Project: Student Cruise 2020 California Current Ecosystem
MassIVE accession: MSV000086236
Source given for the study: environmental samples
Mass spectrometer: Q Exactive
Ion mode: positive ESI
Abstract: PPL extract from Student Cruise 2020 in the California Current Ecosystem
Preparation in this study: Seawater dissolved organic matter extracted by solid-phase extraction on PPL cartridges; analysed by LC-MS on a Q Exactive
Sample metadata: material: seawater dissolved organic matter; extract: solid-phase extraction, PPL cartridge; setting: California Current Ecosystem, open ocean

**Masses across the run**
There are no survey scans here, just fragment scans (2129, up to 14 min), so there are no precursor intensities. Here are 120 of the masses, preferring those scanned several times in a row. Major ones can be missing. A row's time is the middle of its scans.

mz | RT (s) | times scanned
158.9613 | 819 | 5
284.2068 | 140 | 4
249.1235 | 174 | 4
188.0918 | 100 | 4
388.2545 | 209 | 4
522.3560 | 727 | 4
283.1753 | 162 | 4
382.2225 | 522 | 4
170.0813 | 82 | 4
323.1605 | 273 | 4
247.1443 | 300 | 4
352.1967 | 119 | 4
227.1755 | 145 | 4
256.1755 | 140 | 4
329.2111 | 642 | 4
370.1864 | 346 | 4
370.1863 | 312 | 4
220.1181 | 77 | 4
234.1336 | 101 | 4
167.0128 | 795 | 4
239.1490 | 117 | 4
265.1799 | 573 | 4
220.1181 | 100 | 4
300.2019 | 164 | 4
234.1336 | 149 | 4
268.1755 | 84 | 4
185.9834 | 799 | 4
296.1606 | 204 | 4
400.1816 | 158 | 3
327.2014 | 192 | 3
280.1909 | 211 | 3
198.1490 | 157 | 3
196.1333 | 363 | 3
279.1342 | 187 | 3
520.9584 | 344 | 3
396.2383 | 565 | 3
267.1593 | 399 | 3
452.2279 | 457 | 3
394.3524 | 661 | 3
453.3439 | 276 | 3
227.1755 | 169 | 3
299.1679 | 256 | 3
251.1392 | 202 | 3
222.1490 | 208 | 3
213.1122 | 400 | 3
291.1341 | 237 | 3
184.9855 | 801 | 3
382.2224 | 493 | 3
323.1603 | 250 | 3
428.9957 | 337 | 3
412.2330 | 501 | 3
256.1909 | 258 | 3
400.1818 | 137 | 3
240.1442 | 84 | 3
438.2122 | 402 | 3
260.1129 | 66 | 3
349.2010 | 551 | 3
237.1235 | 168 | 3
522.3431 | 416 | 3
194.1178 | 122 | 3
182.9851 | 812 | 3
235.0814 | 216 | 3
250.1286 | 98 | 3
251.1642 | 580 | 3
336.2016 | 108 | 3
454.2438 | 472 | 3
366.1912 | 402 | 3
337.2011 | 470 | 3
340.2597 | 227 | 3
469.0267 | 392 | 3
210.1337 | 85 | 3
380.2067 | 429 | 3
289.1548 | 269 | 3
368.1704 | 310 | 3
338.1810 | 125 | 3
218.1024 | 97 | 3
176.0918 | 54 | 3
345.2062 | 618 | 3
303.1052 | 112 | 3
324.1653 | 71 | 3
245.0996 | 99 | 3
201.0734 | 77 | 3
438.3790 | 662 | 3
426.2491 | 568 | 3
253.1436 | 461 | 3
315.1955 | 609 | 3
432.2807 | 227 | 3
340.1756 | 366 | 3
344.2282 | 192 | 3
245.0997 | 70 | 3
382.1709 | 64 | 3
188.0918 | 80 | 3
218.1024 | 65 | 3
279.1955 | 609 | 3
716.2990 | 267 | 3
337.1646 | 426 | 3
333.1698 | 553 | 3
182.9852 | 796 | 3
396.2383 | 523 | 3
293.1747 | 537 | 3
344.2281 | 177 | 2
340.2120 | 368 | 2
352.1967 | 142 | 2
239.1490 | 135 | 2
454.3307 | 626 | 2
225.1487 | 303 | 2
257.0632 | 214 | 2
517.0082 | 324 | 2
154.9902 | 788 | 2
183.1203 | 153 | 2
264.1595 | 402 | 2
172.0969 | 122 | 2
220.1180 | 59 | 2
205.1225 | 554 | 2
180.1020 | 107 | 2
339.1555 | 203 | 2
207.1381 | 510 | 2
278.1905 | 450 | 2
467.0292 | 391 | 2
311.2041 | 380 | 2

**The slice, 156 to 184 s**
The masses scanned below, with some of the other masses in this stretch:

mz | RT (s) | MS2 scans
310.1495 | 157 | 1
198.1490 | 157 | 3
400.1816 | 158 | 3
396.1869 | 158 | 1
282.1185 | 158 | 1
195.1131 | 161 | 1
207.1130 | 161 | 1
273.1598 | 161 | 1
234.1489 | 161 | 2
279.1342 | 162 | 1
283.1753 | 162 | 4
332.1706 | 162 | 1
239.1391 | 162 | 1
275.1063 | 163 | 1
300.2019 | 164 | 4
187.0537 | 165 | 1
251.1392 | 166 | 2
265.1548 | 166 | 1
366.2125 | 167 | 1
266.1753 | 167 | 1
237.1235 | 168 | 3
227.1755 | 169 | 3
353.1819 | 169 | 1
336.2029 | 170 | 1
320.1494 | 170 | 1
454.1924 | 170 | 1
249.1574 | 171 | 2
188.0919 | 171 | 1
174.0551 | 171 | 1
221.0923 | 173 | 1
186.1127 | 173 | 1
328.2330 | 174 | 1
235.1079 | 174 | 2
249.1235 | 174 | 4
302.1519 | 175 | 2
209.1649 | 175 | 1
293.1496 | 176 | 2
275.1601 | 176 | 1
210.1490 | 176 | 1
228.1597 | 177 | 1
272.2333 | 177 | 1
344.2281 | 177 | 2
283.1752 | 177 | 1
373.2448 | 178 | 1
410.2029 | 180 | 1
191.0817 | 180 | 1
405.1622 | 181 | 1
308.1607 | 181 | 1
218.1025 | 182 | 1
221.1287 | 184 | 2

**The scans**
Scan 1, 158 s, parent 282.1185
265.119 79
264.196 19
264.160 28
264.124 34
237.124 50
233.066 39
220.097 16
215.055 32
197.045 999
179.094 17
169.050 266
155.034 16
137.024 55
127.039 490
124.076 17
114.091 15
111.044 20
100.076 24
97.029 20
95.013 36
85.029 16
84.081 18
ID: Ion C10H20NO8+, likely [M+NH4]+ of C10H16O8; structure open. Estimated probability 0.87.
Peaks:
  127.039: C6H7O3+
  137.024: C7H5O3+
  169.050: C8H9O4+
  197.045: C9H9O5+

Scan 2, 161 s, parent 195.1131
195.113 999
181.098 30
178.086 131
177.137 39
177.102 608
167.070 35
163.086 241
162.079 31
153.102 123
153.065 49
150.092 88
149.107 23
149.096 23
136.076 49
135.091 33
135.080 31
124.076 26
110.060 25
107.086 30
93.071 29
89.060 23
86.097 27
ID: The ion is C10H15N2O2+. Estimated probability 1.00.
Peaks:
  86.097: C5H12N+ (loss of C5H3NO2)
  93.071: C7H9+ (loss of C3H6N2O2)
  107.086: C8H11+ (loss of C2H4N2O2)
  110.060: C6H8NO+ (loss of C4H7NO)
  124.076: C7H10NO+ (loss of C3H5NO)
  135.080: C9H11O+ (loss of CH4N2O)
  135.091: C8H11N2+ (loss of C2H4O2)
  136.076: C8H10NO+ (loss of C2H5NO)
  150.092: C9H12NO+ (loss of CH3NO)
  153.102: C8H13N2O+ (loss of C2H2O)
  177.102: C10H13N2O+ (loss of H2O)
  178.086: C10H12NO2+ (loss of NH3)
  181.098: C9H13N2O2+ (loss of CH2)
  195.113: C10H15N2O2+ precursor

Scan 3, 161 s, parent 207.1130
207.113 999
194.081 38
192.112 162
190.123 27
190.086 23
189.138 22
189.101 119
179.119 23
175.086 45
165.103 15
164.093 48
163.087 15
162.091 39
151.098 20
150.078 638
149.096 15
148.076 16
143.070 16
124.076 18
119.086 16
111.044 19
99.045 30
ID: The ion is C11H15N2O2+. May be an in-source fragment.

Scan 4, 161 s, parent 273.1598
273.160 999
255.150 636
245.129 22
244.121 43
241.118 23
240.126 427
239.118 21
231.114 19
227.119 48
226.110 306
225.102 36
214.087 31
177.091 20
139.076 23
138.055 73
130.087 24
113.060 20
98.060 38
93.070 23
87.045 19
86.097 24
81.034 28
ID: Ion C16H21N2O2+, likely [M+H]+ of C16H20N2O2; structure open. Estimated probability 0.92.
Peaks:
  81.034: C5H5O+ (loss of C11H16N2O)
  98.060: C5H8NO+ (loss of C11H13NO)
  138.055: C7H8NO2+ (loss of C9H13N)
  214.087: C13H12NO2+ (loss of C3H9N)
  225.102: C14H13N2O+
  226.110: C14H14N2O+•
  227.119: C14H15N2O+ (loss of C2H6O)
  240.126: C15H16N2O+•
  255.150: C16H19N2O+ (loss of H2O)
  273.160: C16H21N2O2+ precursor

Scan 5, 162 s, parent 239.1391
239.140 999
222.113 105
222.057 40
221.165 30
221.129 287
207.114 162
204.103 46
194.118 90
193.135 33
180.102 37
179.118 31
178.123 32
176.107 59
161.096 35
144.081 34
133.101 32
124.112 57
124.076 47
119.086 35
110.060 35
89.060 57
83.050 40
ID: Ion C12H19N2O3+, likely [M+H]+ of C12H18N2O3; structure open. Estimated probability 0.84.
Peaks:
  83.050: C5H7O+ (loss of C7H12N2O2)
  110.060: C6H8NO+ (loss of C6H11NO2)
  119.086: C9H11+ (loss of C3H8N2O3)
  124.076: C7H10NO+ (loss of C5H9NO2)
  124.112: C8H14N+ (loss of C4H5NO3)
  144.081: C10H10N+
  161.096: C11H13O+ (loss of CH6N2O2)
  176.107: C11H14NO+ (loss of CH5NO2)
  178.123: C11H16NO+ (loss of CH3NO2)
  179.118: C10H15N2O+ (loss of C2H4O2)
  180.102: C10H14NO2+ (loss of C2H5NO)
  193.135: C11H17N2O+ (loss of CH2O2)
  194.118: C11H16NO2+ (loss of CH3NO)
  204.103: C12H14NO2+ (loss of H2O + NH3)
  207.114: C11H15N2O2+ (loss of CH4O)
  221.129: C12H17N2O2+ (loss of H2O)
  222.113: C12H16NO3+ (loss of NH3)
  239.140: C12H19N2O3+ precursor
Ranked candidates for C12H18N2O3 [M+H]+:
  Secobarbital, C=CCC1(C(C)CCC)C(O)=NC(=O)N=C1O (0.12)
  none of these (0.88)

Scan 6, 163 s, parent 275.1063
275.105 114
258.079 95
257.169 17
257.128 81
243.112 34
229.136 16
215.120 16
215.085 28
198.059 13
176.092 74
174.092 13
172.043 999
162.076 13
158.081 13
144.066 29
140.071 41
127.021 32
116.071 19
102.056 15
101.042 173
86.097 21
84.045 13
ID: Best ion formula, uncertain: C11H19N2O4S+. Estimated probability 0.63.
Peaks:
  101.042: C5H9S+ (loss of C6H10N2O4)
  140.071: C7H10NO2+ (loss of C4H9NO2S)
  172.043: C7H10NO2S+ (loss of C4H9NO2)
  176.092: C7H14NO4+ (loss of C4H5NS)
  258.079: C11H16NO4S+ (loss of NH3)
  275.105: C11H19N2O4S+ precursor

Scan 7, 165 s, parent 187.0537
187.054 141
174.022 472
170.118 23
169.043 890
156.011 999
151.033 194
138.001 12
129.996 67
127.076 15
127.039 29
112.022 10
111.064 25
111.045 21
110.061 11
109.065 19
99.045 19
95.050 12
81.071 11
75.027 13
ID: Ion C7H11N2O2S+, likely [M+H]+ of C7H10N2O2S; structure open. Estimated probability 0.99.
Peaks:
  129.996: C4H4NO2S+ (loss of C3H7N)
  151.033: C7H7N2S+ (loss of 2 H2O)
  156.011: C6H6NO2S+ (loss of CH5N)
  169.043: C7H9N2OS+ (loss of H2O)
  187.054: C7H11N2O2S+ precursor
Ranked candidates for C7H10N2O2S [M+H]+:
  2-(1-hydroxyethyl)-N-methyl-1,3-thiazole-4-carboxamide, CNC(=O)c1csc(C(C)O)n1 (0.47)
  none of these (0.53)

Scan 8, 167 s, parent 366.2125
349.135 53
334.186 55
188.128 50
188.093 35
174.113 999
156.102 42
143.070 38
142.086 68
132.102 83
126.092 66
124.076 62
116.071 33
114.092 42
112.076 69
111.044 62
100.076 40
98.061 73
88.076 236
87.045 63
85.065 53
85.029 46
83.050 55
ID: [M+H]+ of C16H31NO8; a weak lead is COC1C(C)OC(OC2C(C)OC(O)C(O)C2N(C)C)C(OC)C1O or something close to it. Estimated probability 0.51.
Peaks:
  83.050: C5H7O+
  85.029: C4H5O2+
  85.065: C5H9O+
  87.045: C4H7O2+
  88.076: C4H10NO+
  98.061: C5H8NO+
  100.076: C5H10NO+
  111.044: C6H7O2+
  112.076: C6H10NO+
  114.092: C6H12NO+
  124.076: C7H10NO+
  126.092: C7H12NO+
  132.102: C6H14NO2+
  142.086: C7H12NO2+
  156.102: C8H14NO2+
  174.113: C8H16NO3+ (loss of C8H16O5)
  188.128: C9H18NO3+ (loss of C7H14O5)

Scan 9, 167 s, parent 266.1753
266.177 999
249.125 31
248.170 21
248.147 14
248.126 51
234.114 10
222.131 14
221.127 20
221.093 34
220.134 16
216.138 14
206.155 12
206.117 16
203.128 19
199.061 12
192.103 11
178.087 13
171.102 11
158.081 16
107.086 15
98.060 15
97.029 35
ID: Best ion formula, uncertain: C15H24NO3+. Estimated probability 0.88.
Peaks:
  97.029: C5H5O2+ (loss of C10H19NO)
  98.060: C5H8NO+ (loss of C10H16O2)
  107.086: C8H11+ (loss of C7H13NO3)
  158.081: C7H12NO3+ (loss of C8H12)
  171.102: C9H15O3+ (loss of C6H9N)
  178.087: C10H12NO2+ (loss of C5H12O)
  192.103: C11H14NO2+ (loss of C4H10O)
  206.117: C12H16NO2+ (loss of C3H8O)
  206.155: C13H20NO+ (loss of C2H4O2)
  216.138: C14H18NO+
  220.134: C13H18NO2+ (loss of C2H6O)
  266.177: C15H24NO3+ precursor

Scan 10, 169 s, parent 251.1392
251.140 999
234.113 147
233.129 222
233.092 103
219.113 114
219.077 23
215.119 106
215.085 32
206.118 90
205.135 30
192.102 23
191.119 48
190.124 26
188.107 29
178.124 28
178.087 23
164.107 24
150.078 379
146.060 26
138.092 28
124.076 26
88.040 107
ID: The ion is C13H19N2O3+. A better scan would help confirm this. Estimated probability 0.97.
Peaks:
  88.040: C3H6NO2+ (loss of C10H13NO)
  124.076: C7H10NO+ (loss of C6H9NO2)
  138.092: C8H12NO+ (loss of C5H7NO2)
  146.060: C9H8NO+ (loss of C4H11NO2)
  164.107: C10H14NO+ (loss of C3H5NO2)
  178.087: C10H12NO2+ (loss of C3H7NO)
  178.124: C11H16NO+ (loss of C2H3NO2)
  188.107: C12H14NO+ (loss of CH5NO2)
  190.124: C12H16NO+ (loss of CH3NO2)
  191.119: C11H15N2O+ (loss of C2H4O2)
  192.102: C11H14NO2+ (loss of C2H5NO)
  206.118: C12H16NO2+ (loss of CH3NO)
  215.119: C13H15N2O+ (loss of 2 H2O)
  219.113: C12H15N2O2+ (loss of CH4O)
  233.129: C13H17N2O2+ (loss of H2O)
  234.113: C13H16NO3+ (loss of NH3)
  251.140: C13H19N2O3+ precursor

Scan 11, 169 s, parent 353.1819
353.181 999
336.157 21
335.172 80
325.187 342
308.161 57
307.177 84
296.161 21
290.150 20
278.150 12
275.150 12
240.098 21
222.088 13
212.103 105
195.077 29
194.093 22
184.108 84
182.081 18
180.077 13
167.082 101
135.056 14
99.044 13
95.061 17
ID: The ion is C16H25N4O5+. Estimated probability 1.00.
Peaks:
  95.061: C5H7N2+
  135.056: C7H7N2O+
  167.082: C8H11N2O2+ (loss of C8H14N2O3)
  184.108: C8H14N3O2+ (loss of C8H11NO3)
  194.093: C9H12N3O2+ (loss of C7H13NO3)
  195.077: C9H11N2O3+ (loss of C7H14N2O2)
  212.103: C9H14N3O3+ (loss of C7H11NO2)
  240.098: C10H14N3O4+ (loss of C6H11NO)
  290.150: C15H20N3O3+ (loss of CH5NO2)
  296.161: C14H22N3O4+ (loss of C2H3NO)
  307.177: C15H23N4O3+ (loss of CH2O2)
  308.161: C15H22N3O4+ (loss of CH3NO)
  325.187: C15H25N4O4+ (loss of CO)
  335.172: C16H23N4O4+ (loss of H2O)
  336.157: C16H22N3O5+ (loss of NH3)
  353.181: C16H25N4O5+ precursor

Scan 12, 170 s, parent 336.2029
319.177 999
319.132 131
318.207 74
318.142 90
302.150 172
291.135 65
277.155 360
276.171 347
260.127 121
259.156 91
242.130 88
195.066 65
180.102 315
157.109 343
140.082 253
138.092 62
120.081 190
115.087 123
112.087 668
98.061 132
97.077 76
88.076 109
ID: Ion C16H26N5O3+, likely [M+H]+ of C16H25N5O3; structure open. Estimated probability 0.96.
Peaks:
  88.076: C4H10NO+
  97.077: C5H9N2+
  98.061: C5H8NO+
  112.087: C5H10N3+
  115.087: C5H11N2O+
  120.081: C8H10N+
  138.092: C8H12NO+ (loss of C8H14N4O2)
  140.082: C6H10N3O+ (loss of C10H16N2O2)
  157.109: C6H13N4O+ (loss of C10H13NO2)
  180.102: C10H14NO2+ (loss of C6H12N4O)
  242.130: C14H16N3O+
  259.156: C14H19N4O+ (loss of C2H7NO2)
  260.127: C13H16N4O2+•
  276.171: C15H22N3O2+ (loss of CH4N2O)
  277.155: C15H21N2O3+ (loss of CH5N3)
  319.177: C16H23N4O3+ (loss of NH3)

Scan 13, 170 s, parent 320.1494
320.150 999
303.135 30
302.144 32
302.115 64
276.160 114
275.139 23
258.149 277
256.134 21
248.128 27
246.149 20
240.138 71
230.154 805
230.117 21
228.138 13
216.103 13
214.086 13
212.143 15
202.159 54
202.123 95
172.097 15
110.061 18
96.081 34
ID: Ion C17H22NO5+, likely [M+H]+ of C17H21NO5; structure open. Estimated probability 0.88.
Peaks:
  96.081: C6H10N+
  202.123: C13H16NO+ (loss of C4H6O4)
  202.159: C14H20N+ (loss of C3H2O5)
  230.154: C15H20NO+ (loss of C2H2O4)
  240.138: C16H18NO+ (loss of CH4O4)
  258.149: C16H20NO2+ (loss of CH2O3)
  276.160: C16H22NO3+ (loss of CO2)
  320.150: C17H22NO5+ precursor

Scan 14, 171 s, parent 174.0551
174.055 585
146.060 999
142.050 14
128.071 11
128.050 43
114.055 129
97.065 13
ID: The ion is C10H8NO2+. Estimated probability 1.00.
Peaks:
  128.050: C9H6N+ (loss of CH2O2)
  146.060: C9H8NO+ (loss of CO)
  174.055: C10H8NO2+ precursor

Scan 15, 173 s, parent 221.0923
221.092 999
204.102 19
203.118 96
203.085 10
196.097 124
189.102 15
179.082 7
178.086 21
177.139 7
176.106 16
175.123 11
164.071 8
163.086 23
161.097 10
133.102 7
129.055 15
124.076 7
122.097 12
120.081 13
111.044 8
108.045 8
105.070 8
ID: Best ion formula, uncertain: C11H13N2O3+. The call may need more than this one scan.

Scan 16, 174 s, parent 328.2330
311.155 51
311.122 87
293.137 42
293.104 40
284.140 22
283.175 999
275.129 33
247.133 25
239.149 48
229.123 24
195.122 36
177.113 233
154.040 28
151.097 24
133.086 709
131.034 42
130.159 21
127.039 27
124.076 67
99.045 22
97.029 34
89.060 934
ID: Tentatively CCOCCOCCOCCOCCOCCOCCO (C14H30O7, [M+NH4]+). Estimated probability 0.61.
Peaks:
  89.060: C4H9O2+
  131.034: C5H7O4+
  177.113: C8H17O4+
  283.175: C12H27O7+ (loss of C2H7N)
Ranked candidates for C14H30O7 [M+NH4]+:
  CCOCCOCCOCCOCCOCCOCCO (0.61)
  none of these (0.39)

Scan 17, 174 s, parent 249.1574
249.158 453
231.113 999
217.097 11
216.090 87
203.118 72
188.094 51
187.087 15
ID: The ion is C12H22N2NaO2+. Another ion of the same compound would help confirm this. Much of the strong signal is not assigned to this ion.

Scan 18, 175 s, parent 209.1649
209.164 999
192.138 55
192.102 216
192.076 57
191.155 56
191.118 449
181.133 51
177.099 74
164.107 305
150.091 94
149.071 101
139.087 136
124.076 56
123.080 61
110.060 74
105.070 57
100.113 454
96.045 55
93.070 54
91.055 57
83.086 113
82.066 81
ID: The ion is C12H21N2O+. Estimated probability 0.96.
Peaks:
  82.066: C5H8N+ (loss of C7H13NO)
  83.086: C6H11+ (loss of C6H10N2O)
  91.055: C7H7+ (loss of C5H14N2O)
  93.070: C7H9+ (loss of C5H12N2O)
  96.045: C5H6NO+ (loss of C7H15N)
  100.113: C6H14N+ (loss of C6H7NO)
  105.070: C8H9+ (loss of C4H12N2O)
  110.060: C6H8NO+ (loss of C6H13N)
  123.080: C8H11O+ (loss of C4H10N2)
  124.076: C7H10NO+ (loss of C5H11N)
  139.087: C7H11N2O+ (loss of C5H10)
  150.091: C9H12NO+ (loss of C3H9N)
  164.107: C10H14NO+ (loss of C2H7N)
  181.133: C10H17N2O+ (loss of C2H4)
  191.155: C12H19N2+ (loss of H2O)
  209.164: C12H21N2O+ precursor

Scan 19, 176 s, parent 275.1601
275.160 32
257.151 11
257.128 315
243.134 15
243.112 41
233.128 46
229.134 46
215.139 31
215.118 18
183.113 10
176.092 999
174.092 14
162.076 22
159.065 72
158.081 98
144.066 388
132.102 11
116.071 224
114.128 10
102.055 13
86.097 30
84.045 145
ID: Ion C12H23N2O5+, likely [M+H]+ of C12H22N2O5; structure open. Estimated probability 0.97. Likely class: Carboxylic acids and derivatives.
Peaks:
  84.045: C4H6NO+ (loss of C8H17NO4)
  116.071: C5H10NO2+ (loss of C7H13NO3)
  144.066: C6H10NO3+ (loss of C6H13NO2)
  158.081: C7H12NO3+ (loss of C5H11NO2)
  159.065: C7H11O4+ (loss of C5H12N2O)
  176.092: C7H14NO4+ (loss of C5H9NO)
  275.160: C12H23N2O5+ precursor

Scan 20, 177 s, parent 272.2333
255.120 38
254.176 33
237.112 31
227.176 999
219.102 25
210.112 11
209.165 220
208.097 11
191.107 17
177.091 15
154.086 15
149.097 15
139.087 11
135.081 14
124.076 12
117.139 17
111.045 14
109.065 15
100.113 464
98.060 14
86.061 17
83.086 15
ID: Best ion formula, uncertain: C14H30N3O2+. The call may need more than this one scan. Estimated probability 0.52.
Peaks:
  100.113: C6H14N+ (loss of C8H16N2O2)
  209.165: C12H21N2O+
  227.176: C12H23N2O2+ (loss of C2H7N)

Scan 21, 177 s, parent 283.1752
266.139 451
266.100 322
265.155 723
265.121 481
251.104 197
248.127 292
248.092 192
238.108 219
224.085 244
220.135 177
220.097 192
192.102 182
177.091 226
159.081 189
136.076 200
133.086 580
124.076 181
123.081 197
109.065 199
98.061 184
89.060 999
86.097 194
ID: Low-mass fragments fit 136.076 C8H10NO+, 124.076 C7H10NO+, 98.061 C5H8NO+, 89.060 C4H9O2+, 86.097 C5H12N+. Possible markers: 136.076 (tyrosine immonium), 89.060 (polyethylene glycol unit), 86.097 (leucine or isoleucine immonium).

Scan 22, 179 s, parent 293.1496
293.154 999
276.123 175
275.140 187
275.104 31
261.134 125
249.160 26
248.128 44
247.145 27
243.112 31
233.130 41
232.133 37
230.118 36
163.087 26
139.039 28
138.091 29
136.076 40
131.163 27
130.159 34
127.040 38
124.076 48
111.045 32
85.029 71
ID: Precursor loses H2O to 275.140, CH3NO to 248.128, CH2O2 to 247.145, C2H4O2 to 233.130. Low-mass fragments fit 139.039 C7H7O3+, 138.091 C8H12NO+, 136.076 C8H10NO+, 127.040 C6H7O3+, 124.076 C7H10NO+, 111.045 C6H7O2+, 85.029 C4H5O2+. Possible markers: 136.076 (tyrosine immonium).

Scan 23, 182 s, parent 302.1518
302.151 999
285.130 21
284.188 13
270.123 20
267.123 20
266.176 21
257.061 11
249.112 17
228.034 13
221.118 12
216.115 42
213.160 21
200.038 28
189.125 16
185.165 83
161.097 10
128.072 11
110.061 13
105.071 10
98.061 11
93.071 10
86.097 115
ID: Precursor loses HCl to 266.176. Low-mass fragments fit 128.072 C6H10NO2+, 110.061 C6H8NO+, 105.071 C8H9+, 98.061 C5H8NO+, 93.071 C7H9+, 86.097 C5H12N+. Possible markers: 86.097 (leucine or isoleucine immonium).

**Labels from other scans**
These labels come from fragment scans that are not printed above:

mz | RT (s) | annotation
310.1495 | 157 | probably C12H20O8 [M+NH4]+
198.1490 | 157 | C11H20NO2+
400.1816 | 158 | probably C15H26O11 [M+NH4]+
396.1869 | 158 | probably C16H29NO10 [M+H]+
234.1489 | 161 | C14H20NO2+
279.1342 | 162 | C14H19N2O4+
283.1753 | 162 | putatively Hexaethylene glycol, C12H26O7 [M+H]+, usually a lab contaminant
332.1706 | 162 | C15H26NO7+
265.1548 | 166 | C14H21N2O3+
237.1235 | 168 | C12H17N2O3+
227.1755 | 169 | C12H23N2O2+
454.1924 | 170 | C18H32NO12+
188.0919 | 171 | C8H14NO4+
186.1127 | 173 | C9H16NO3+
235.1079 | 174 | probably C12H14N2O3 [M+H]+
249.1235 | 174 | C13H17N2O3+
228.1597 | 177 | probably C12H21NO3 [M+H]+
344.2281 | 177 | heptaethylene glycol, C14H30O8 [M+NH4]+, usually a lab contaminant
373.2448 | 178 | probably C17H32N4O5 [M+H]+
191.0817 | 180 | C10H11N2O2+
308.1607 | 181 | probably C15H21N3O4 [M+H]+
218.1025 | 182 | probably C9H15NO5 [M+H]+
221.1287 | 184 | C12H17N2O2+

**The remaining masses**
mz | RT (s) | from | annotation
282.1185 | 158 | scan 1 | probably C10H16O8 [M+NH4]+
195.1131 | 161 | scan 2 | C10H15N2O2+
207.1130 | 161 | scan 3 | probably C11H15N2O2+
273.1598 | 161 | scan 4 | probably C16H20N2O2 [M+H]+
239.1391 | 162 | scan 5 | probably C12H18N2O3 [M+H]+
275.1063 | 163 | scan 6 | tentatively C11H19N2O4S+
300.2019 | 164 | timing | probably [M+NH4]+ of the molecule that gives 283.1753 (putatively Hexaethylene glycol), usually a lab contaminant
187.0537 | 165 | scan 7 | probably C7H10N2O2S [M+H]+
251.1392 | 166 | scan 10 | probably C13H19N2O3+
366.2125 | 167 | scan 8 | tentatively COC1C(C)OC(OC2C(C)OC(O)C(O)C2N(C)C)C(OC)C1O or an isomer, C16H31NO8 [M+H]+
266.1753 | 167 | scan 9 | tentatively C15H24NO3+
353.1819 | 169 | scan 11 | C16H25N4O5+
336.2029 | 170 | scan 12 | probably C16H25N5O3 [M+H]+
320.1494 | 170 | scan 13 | probably C17H21NO5 [M+H]+
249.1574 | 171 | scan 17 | probably C12H22N2NaO2+ (the spectrum may be mixed)
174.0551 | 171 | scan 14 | C10H8NO2+
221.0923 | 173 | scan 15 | tentatively C11H13N2O3+
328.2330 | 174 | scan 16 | tentatively CCOCCOCCOCCOCCOCCOCCO, C14H30O7 [M+NH4]+, usually a lab contaminant
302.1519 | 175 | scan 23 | unassigned
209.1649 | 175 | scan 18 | C12H21N2O+
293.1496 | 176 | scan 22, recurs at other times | unassigned (perhaps background, or a peak's tail)
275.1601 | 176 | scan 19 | probably C12H22N2O5 [M+H]+
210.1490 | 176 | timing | probably [M+H-H2O]+ of the molecule that gives 228.1597 (C12H21NO3)
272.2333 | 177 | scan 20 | tentatively C14H30N3O2+
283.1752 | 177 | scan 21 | unassigned
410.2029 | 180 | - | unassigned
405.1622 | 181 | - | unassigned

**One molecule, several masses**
- At 162 s, 2 masses probably come from one molecule, putatively Hexaethylene glycol (C12H26O7), usually a lab contaminant: 283.1753 [M+H]+ and 300.2019 [M+NH4]+.
- At 177 s, 2 masses probably come from one molecule, C12H21NO3: 228.1597 [M+H]+ and 210.1490 [M+H-H2O]+.